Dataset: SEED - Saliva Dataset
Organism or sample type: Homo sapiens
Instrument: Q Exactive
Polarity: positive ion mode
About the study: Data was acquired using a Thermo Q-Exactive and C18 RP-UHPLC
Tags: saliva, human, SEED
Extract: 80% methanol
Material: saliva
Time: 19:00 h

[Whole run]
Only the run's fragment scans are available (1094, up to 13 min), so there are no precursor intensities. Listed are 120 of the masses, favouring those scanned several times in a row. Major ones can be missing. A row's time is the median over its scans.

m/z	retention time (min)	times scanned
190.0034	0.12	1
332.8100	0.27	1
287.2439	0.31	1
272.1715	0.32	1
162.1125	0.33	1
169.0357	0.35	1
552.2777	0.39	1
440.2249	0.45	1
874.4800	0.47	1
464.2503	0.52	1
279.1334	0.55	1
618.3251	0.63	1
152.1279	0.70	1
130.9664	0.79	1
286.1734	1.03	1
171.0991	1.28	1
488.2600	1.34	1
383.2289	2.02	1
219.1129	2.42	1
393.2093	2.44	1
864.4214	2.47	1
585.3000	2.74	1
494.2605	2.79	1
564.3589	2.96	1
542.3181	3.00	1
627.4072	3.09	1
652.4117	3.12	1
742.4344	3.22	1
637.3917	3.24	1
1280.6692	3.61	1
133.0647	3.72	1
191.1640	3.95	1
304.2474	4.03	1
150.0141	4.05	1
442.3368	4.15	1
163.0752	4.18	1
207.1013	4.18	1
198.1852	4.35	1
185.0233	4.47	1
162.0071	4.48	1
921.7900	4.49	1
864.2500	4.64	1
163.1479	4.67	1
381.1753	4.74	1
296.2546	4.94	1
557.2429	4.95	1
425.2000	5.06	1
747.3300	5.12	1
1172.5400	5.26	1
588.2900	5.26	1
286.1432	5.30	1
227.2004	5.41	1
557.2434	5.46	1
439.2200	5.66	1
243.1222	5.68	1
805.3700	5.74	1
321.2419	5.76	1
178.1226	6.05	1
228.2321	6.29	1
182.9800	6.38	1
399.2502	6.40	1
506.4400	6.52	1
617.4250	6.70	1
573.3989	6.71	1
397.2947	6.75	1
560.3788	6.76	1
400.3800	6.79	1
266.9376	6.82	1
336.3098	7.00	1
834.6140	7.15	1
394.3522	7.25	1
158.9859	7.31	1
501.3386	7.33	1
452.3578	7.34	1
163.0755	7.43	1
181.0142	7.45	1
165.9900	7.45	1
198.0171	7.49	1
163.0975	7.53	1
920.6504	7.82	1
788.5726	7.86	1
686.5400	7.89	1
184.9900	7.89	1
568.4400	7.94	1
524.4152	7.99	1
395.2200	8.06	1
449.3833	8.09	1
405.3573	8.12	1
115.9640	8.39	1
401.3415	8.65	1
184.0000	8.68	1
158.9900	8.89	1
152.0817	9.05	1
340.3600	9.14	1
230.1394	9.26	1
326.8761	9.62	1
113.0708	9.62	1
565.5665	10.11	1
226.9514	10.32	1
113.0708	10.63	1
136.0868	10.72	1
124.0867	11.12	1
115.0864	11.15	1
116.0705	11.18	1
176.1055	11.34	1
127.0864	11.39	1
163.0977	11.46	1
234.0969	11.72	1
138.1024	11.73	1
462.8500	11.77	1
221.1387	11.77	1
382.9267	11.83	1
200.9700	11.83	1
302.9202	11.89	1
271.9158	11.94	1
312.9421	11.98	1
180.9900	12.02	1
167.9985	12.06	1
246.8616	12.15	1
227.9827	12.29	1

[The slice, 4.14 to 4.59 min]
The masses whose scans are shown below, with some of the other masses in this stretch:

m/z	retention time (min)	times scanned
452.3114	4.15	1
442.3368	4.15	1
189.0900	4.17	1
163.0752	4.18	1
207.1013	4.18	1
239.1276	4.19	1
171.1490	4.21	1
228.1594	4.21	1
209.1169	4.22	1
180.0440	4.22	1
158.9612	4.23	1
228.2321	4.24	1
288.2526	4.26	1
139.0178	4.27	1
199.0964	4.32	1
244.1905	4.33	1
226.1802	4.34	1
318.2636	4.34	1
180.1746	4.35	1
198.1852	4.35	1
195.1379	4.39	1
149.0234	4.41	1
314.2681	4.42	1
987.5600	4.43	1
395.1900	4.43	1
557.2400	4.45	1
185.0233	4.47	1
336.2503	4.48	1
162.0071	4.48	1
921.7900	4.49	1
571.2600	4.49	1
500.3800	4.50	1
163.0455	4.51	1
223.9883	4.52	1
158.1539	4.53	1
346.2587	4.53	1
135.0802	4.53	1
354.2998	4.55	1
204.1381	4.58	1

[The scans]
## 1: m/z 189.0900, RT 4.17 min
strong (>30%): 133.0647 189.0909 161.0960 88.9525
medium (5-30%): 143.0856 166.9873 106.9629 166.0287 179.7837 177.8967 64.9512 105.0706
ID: The ion is C12H13O2+.
Annotated peaks:
  189.0909 = C12H13O2+ (precursor)
  161.0960 = C11H13O+ (loss of CO)
  143.0856 = C11H11+ (loss of CH2O2)
  133.0647 = C9H9O+ (loss of C3H4O)
  105.0706 = C8H9+ (loss of C4H4O2)

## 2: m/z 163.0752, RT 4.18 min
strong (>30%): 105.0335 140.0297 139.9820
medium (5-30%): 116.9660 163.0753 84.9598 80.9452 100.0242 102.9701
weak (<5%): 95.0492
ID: The ion is C10H11O2+. May be an in-source fragment. Some main peaks are unassigned, so the spectrum may be mixed.

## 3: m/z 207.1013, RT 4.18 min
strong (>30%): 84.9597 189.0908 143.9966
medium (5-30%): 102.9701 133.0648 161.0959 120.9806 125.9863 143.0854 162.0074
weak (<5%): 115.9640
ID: Ion formula probably C12H15O3+. Some main peaks are unassigned, so the spectrum may be mixed.

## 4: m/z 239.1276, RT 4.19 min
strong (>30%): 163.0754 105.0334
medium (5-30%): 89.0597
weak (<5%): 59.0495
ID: C13H19O4+; most likely C13H18O4 as [M+H]+. No structure assigned.
Candidates for C13H18O4 [M+H]+, with the chance of each:
  2-[2-(2-methoxyethoxy)ethoxy]-1-phenylethanone, COCCOCCOCC(=O)c1ccccc1 (0.14)
  1-(2-hydroxypropoxy)propan-2-yl benzoate, CC(O)COCC(C)OC(=O)c1ccccc1 (0.09)
  not listed (0.77)
Annotated peaks:
  163.0754 = C10H11O2+ (loss of C3H8O2)
  105.0334 = C7H5O+ (loss of C6H14O3)
  89.0597 = C4H9O2+ (loss of C9H10O2)
  59.0495 = C3H7O+ (loss of C10H12O3)

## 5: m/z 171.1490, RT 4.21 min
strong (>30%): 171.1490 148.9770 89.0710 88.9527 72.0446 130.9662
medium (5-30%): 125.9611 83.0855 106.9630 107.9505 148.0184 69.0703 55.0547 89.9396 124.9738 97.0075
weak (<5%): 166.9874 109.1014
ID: C9H19N2O+; most likely C9H18N2O as [M+H]+. No structure assigned.

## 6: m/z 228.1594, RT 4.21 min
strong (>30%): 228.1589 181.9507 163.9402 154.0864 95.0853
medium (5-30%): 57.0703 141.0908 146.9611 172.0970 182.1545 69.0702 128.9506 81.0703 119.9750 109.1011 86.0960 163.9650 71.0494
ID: The ion is C12H22NO3+. A better scan would help confirm this.
Annotated peaks:
  228.1589 = C12H22NO3+ (precursor)
  182.1545 = C11H20NO+ (loss of CH2O2)
  172.0970 = C8H14NO3+ (loss of C4H8)
  154.0864 = C8H12NO2+ (loss of C4H10O)
  141.0908 = C8H13O2+ (loss of C4H9NO)
  109.1011 = C8H13+ (loss of C4H9NO3)
  95.0853 = C7H11+ (loss of C5H11NO3)
  86.0960 = C5H12N+ (loss of C7H10O3)
  81.0703 = C6H9+ (loss of C6H13NO3)
  71.0494 = C4H7O+ (loss of C8H15NO2)
  69.0702 = C5H9+ (loss of C7H13NO3)
  57.0703 = C4H9+ (loss of C8H13NO3)

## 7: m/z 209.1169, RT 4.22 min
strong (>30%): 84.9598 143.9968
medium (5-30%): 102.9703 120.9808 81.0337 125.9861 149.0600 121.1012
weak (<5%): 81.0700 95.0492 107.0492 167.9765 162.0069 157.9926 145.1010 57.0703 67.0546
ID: Likely calcium adduct ion: CaC6H21N2O3+.

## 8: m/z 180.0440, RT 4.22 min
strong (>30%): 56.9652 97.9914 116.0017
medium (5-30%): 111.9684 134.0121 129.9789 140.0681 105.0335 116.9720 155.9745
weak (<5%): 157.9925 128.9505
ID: Likely calcium adduct ion: CaC6H10N3O+.

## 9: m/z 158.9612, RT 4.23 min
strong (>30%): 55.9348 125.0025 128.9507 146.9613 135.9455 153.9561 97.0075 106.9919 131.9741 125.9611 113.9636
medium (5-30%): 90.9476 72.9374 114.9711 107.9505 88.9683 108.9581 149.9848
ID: Reads as inorganic or metal-containing ion.

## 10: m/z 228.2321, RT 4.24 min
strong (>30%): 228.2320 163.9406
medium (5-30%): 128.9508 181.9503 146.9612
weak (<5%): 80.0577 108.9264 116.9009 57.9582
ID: Reads as inorganic or metal-containing ion.

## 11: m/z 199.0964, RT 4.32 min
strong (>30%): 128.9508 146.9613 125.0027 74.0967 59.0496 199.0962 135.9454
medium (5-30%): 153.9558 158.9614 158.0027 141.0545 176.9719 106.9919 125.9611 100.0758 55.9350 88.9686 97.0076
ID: The ion is C10H15O4+. A better scan would help confirm this. Some main peaks are unassigned, so the spectrum may be mixed.

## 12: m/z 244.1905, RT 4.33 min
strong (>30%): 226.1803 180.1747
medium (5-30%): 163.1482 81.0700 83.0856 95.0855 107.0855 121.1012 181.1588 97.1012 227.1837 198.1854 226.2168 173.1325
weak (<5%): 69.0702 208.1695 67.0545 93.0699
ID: C13H26NO3+; most likely C13H25NO3 as [M+H]+. No structure assigned. Class: Fatty Acyls.
Candidates for C13H25NO3 [M+H]+, with the chance of each:
  13-amino-13-oxotridecanoic acid, NC(=O)CCCCCCCCCCCC(=O)O (in silico) (0.21)
  not listed (0.79)
Annotated peaks:
  226.1803 = C13H24NO2+ (loss of H2O)
  208.1695 = C13H22NO+ (loss of 2 H2O)
  198.1854 = C12H24NO+ (loss of CH2O2)
  181.1588 = C12H21O+ (loss of CH5NO2)
  180.1747 = C12H22N+ (loss of CH2O2 + H2O)
  173.1325 = C13H17+
  163.1482 = C12H19+
  121.1012 = C9H13+
  107.0855 = C8H11+
  97.1012 = C7H13+ (loss of C6H13NO3)
  95.0855 = C7H11+ (loss of C6H15NO3)
  83.0856 = C6H11+ (loss of C7H15NO3)
  81.0700 = C6H9+ (loss of C7H17NO3)
  69.0702 = C5H9+ (loss of C8H17NO3)

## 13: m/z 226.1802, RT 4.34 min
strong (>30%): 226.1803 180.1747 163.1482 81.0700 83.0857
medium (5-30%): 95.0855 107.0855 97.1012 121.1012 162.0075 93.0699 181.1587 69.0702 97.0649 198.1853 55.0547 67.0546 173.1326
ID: Elutes with scan 12, and together they fit one molecule, C13H25NO3, as [M+H]+ there and [M+H-H2O]+ here. That would make the ion C13H24NO2+.
Annotated peaks:
  226.1803 = C13H24NO2+ (precursor)
  181.1587 = C12H21O+ (loss of CH3NO)
  180.1747 = C12H22N+ (loss of CH2O2)
  163.1482 = C12H19+ (loss of CH5NO2)
  121.1012 = C9H13+ (loss of C4H11NO2)
  107.0855 = C8H11+ (loss of C5H13NO2)
  97.1012 = C7H13+ (loss of C6H11NO2)
  97.0649 = C6H9O+ (loss of C7H15NO)
  95.0855 = C7H11+ (loss of C6H13NO2)
  93.0699 = C7H9+ (loss of C6H15NO2)
  83.0857 = C6H11+ (loss of C7H13NO2)
  81.0700 = C6H9+ (loss of C7H15NO2)
  69.0702 = C5H9+ (loss of C8H15NO2)
  67.0546 = C5H7+ (loss of C8H17NO2)
  55.0547 = C4H7+ (loss of C9H17NO2)

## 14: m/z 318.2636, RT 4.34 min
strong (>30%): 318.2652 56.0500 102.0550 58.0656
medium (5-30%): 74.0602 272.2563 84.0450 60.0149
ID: C17H36NO4+; most likely C17H35NO4 as [M+H]+. No structure assigned. Class: Carboxylic acids and derivatives.
Annotated peaks:
  318.2652 = C17H36NO4+ (precursor)
  102.0550 = C4H8NO2+
  84.0450 = C4H6NO+
  74.0602 = C3H8NO+
  58.0656 = C3H8N+
  56.0500 = C3H6N+

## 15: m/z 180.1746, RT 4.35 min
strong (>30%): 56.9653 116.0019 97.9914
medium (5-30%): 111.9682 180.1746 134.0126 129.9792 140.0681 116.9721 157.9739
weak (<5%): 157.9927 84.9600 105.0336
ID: The ion is C12H22N+. A better scan would help confirm this. Some main peaks are unassigned, so the spectrum may be mixed.

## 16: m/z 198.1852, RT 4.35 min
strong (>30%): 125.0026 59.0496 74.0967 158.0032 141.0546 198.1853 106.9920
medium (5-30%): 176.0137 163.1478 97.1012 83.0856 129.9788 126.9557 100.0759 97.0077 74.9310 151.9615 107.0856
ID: Ion formula probably C12H24NO+. Some main peaks are unassigned, so the spectrum may be mixed.

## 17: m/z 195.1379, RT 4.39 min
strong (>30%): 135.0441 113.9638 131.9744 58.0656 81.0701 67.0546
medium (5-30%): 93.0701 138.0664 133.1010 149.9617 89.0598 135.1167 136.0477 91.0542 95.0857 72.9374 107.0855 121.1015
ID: C12H19O2+; most likely C12H18O2 as [M+H]+. No structure assigned.

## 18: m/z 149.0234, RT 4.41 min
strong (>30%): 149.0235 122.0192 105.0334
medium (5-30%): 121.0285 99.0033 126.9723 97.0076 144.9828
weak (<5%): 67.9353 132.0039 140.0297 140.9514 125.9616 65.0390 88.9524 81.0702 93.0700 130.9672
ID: The ion is C8H5O3+. A better scan would help confirm this.

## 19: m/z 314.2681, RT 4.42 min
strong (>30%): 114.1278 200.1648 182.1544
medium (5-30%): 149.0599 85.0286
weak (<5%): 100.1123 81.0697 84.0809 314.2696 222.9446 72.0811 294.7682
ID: The ion is C18H36NO3+.
Annotated peaks:
  314.2696 = C18H36NO3+ (precursor)
  200.1648 = C11H22NO2+ (loss of C7H14O)
  182.1544 = C11H20NO+ (loss of C7H16O2)
  114.1278 = C7H16N+
  100.1123 = C6H14N+
  85.0286 = C4H5O2+
  84.0809 = C5H10N+
  81.0697 = C6H9+

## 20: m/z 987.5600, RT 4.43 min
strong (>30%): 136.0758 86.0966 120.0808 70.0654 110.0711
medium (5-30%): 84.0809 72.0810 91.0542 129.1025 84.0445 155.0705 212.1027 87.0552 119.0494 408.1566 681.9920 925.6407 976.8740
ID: Small ions: 155.0705 C8H11O3+, 136.0758 C8H10NO+, 129.1025 C6H13N2O+, 120.0808 C8H10N+, 110.0711 C5H8N3+, 91.0542 C7H7+, 87.0552 C3H7N2O+, 86.0966 C5H12N+, 84.0809 C5H10N+, 84.0445 C4H6NO+, 72.0810 C4H10N+, 70.0654 C4H8N+. Possible markers: 136.0758 (tyrosine immonium), 120.0808 (phenylalanine immonium), 110.0711 (histidine immonium).

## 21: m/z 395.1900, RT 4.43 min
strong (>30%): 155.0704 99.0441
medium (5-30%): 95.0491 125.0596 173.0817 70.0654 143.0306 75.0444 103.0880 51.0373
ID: Ion formula probably C17H31O10+. A better scan would help confirm this.
Annotated peaks:
  173.0817 = C8H13O4+
  155.0704 = C8H11O3+
  125.0596 = C7H9O2+
  99.0441 = C5H7O2+
  95.0491 = C6H7O+
  75.0444 = C3H7O2+

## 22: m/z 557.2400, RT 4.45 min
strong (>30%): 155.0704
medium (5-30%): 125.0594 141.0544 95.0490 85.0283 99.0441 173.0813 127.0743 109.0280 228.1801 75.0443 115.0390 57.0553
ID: Small ions: 155.0704 C8H11O3+, 141.0544 C7H9O3+, 115.0390 C5H7O3+, 99.0441 C5H7O2+, 95.0490 C6H7O+, 85.0283 C4H5O2+, 75.0443 C3H7O2+.

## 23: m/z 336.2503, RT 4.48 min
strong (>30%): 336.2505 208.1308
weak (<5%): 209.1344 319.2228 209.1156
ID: Ion formula probably C18H35NNaO3+.
Annotated peaks:
  336.2505 = C18H35NNaO3+ (precursor)
  208.1308 = C10H19NNaO2+ (loss of C8H16O)

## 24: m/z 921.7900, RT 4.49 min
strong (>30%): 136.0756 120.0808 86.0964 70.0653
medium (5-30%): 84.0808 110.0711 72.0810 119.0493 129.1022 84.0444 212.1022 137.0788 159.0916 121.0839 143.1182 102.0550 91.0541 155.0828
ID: Small ions: 159.0916 C10H11N2+, 143.1182 C7H15N2O+, 136.0756 C8H10NO+, 129.1022 C6H13N2O+, 120.0808 C8H10N+, 110.0711 C5H8N3+, 102.0550 C4H8NO2+, 91.0541 C7H7+, 86.0964 C5H12N+, 84.0808 C5H10N+, 84.0444 C4H6NO+, 72.0810 C4H10N+, 70.0653 C4H8N+. Possible markers: 136.0756 (tyrosine immonium), 120.0808 (phenylalanine immonium), 110.0711 (histidine immonium).

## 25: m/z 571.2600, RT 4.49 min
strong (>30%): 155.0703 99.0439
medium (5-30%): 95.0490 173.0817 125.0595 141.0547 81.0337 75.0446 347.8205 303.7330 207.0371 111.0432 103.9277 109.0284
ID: C24H43O15+; most likely C24H42O15 as [M+H]+. No structure assigned.
Candidates for C24H44O16 [M+H-H2O]+, with the chance of each:
  COCC1OC(OC2C(COC)OC(OC3C(COC)OC(O)C(OC)C3O)C(OC)C2O)C(OC)C(O)C1O (0.14)
  COCC1OC(OC2C(COC)OC(OC3C(COC)OC(O)C(O)C3OC)C(O)C2OC)C(O)C(OC)C1O (0.06)
  COC1C(O)OC(CO)C(OC2OC(CO)C(OC3OC(CO)C(O)C(OC)C3OC)C(OC)C2OC)C1OC (0.04)
  not listed (0.76)
Annotated peaks:
  173.0817 = C8H13O4+
  155.0703 = C8H11O3+
  141.0547 = C7H9O3+
  125.0595 = C7H9O2+
  111.0432 = C6H7O2+
  109.0284 = C6H5O2+
  99.0439 = C5H7O2+
  95.0490 = C6H7O+
  81.0337 = C5H5O+
  75.0446 = C3H7O2+

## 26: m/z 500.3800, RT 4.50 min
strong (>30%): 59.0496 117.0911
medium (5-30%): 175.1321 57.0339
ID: Likely PPG (8), CC(O)COC(C)COC(C)COC(C)COC(C)COC(C)COC(C)COC(C)CO (C24H50O9, [M+NH4]+).
Candidates for C24H50O9 [M+NH4]+, with the chance of each:
  PPG (8), CC(O)COC(C)COC(C)COC(C)COC(C)COC(C)COC(C)COC(C)CO (0.72)
  CC(O)COC(C)COC(C)COC(C)COCC(C)OCC(C)OCC(C)OCC(C)O (0.06)
  not listed (0.22)
Annotated peaks:
  175.1321 = C9H19O3+
  117.0911 = C6H13O2+
  59.0496 = C3H7O+
  57.0339 = C3H5O+

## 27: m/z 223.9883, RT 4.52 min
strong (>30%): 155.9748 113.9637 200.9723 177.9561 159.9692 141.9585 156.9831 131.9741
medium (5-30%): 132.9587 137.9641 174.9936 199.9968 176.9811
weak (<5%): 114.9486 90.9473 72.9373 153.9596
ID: Reads as inorganic or metal-containing ion.

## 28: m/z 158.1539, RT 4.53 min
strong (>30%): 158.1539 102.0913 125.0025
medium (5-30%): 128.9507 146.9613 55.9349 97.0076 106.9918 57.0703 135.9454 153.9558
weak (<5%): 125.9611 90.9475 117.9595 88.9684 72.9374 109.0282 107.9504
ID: C9H20NO+; most likely C9H19NO as [M+H]+. No structure assigned.

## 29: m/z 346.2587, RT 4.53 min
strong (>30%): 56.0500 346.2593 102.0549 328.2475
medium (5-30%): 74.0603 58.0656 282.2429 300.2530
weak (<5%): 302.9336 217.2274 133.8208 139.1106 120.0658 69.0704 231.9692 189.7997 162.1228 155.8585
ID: C18H36NO5+; most likely C18H35NO5 as [M+H]+. No structure assigned.
Annotated peaks:
  346.2593 = C18H36NO5+ (precursor)
  328.2475 = C18H34NO4+ (loss of H2O)
  300.2530 = C17H34NO3+ (loss of CH2O2)
  282.2429 = C17H32NO2+ (loss of CH2O2 + H2O)
  102.0549 = C4H8NO2+
  74.0603 = C3H8NO+
  58.0656 = C3H8N+
  56.0500 = C3H6N+

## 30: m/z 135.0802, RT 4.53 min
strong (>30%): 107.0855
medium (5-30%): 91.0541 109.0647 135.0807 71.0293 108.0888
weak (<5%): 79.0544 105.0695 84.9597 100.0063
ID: The ion is C9H11O+. Class: Benzene and substituted derivatives.
Annotated peaks:
  135.0807 = C9H11O+ (precursor)
  109.0647 = C7H9O+ (loss of C2H2)
  107.0855 = C8H11+ (loss of CO)
  105.0695 = C8H9+ (loss of CH2O)
  91.0541 = C7H7+ (loss of C2H4O)
  79.0544 = C6H7+ (loss of C3H4O)

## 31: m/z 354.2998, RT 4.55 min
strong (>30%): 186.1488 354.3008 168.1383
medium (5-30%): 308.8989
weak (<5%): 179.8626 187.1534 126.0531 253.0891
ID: The ion is C21H40NO3+.
Annotated peaks:
  354.3008 = C21H40NO3+ (precursor)
  186.1488 = C10H20NO2+ (loss of C11H20O)
  168.1383 = C10H18NO+ (loss of C11H22O2)

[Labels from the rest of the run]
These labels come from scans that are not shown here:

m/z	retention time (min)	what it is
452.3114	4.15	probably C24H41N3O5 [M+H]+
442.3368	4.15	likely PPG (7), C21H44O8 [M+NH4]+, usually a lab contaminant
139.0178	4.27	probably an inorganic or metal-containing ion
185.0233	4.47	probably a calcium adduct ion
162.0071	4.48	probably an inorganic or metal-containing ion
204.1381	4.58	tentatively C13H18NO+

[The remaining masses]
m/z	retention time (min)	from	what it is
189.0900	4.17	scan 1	C12H13O2+
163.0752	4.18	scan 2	probably C10H11O2+ (the spectrum may be mixed)
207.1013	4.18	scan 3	tentatively C12H15O3+ (the spectrum may be mixed)
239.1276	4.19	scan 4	probably C13H18O4 [M+H]+
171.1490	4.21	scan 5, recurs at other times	probably C9H18N2O [M+H]+ (perhaps background, or a peak's tail)
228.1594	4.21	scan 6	probably C12H22NO3+
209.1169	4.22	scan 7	probably a calcium adduct ion
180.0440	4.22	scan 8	probably a calcium adduct ion
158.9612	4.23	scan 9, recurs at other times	probably an inorganic or metal-containing ion (perhaps background, or a peak's tail)
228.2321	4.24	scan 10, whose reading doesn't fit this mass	unknown
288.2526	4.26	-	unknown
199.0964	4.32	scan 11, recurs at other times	probably C10H15O4+ (the spectrum may be mixed) (perhaps background, or a peak's tail)
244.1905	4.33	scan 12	probably C13H25NO3 [M+H]+
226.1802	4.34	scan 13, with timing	probably [M+H-H2O]+ of the molecule that gives 244.1905 (C13H25NO3)
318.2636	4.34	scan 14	probably C17H35NO4 [M+H]+
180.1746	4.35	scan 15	probably C12H22N+ (the spectrum may be mixed)
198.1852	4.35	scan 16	tentatively C12H24NO+ (the spectrum may be mixed)
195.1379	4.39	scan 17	probably C12H18O2 [M+H]+
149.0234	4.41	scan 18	probably C8H5O3+
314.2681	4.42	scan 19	C18H36NO3+
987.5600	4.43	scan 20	unknown
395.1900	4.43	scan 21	tentatively C17H31O10+
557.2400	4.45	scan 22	unknown
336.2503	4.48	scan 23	tentatively C18H35NNaO3+
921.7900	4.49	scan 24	unknown
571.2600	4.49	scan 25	probably C24H42O15 [M+H]+
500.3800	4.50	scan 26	likely PPG (8), C24H50O9 [M+NH4]+, usually a lab contaminant
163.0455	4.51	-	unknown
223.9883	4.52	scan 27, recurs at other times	probably an inorganic or metal-containing ion (perhaps background, or a peak's tail)
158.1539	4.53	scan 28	probably C9H19NO [M+H]+
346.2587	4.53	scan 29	probably C18H35NO5 [M+H]+
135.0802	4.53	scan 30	C9H11O+
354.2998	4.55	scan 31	C21H40NO3+

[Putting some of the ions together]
- At 4.33 min, 2 masses probably come from one molecule, C13H25NO3: 244.1905 [M+H]+ and 226.1802 [M+H-H2O]+.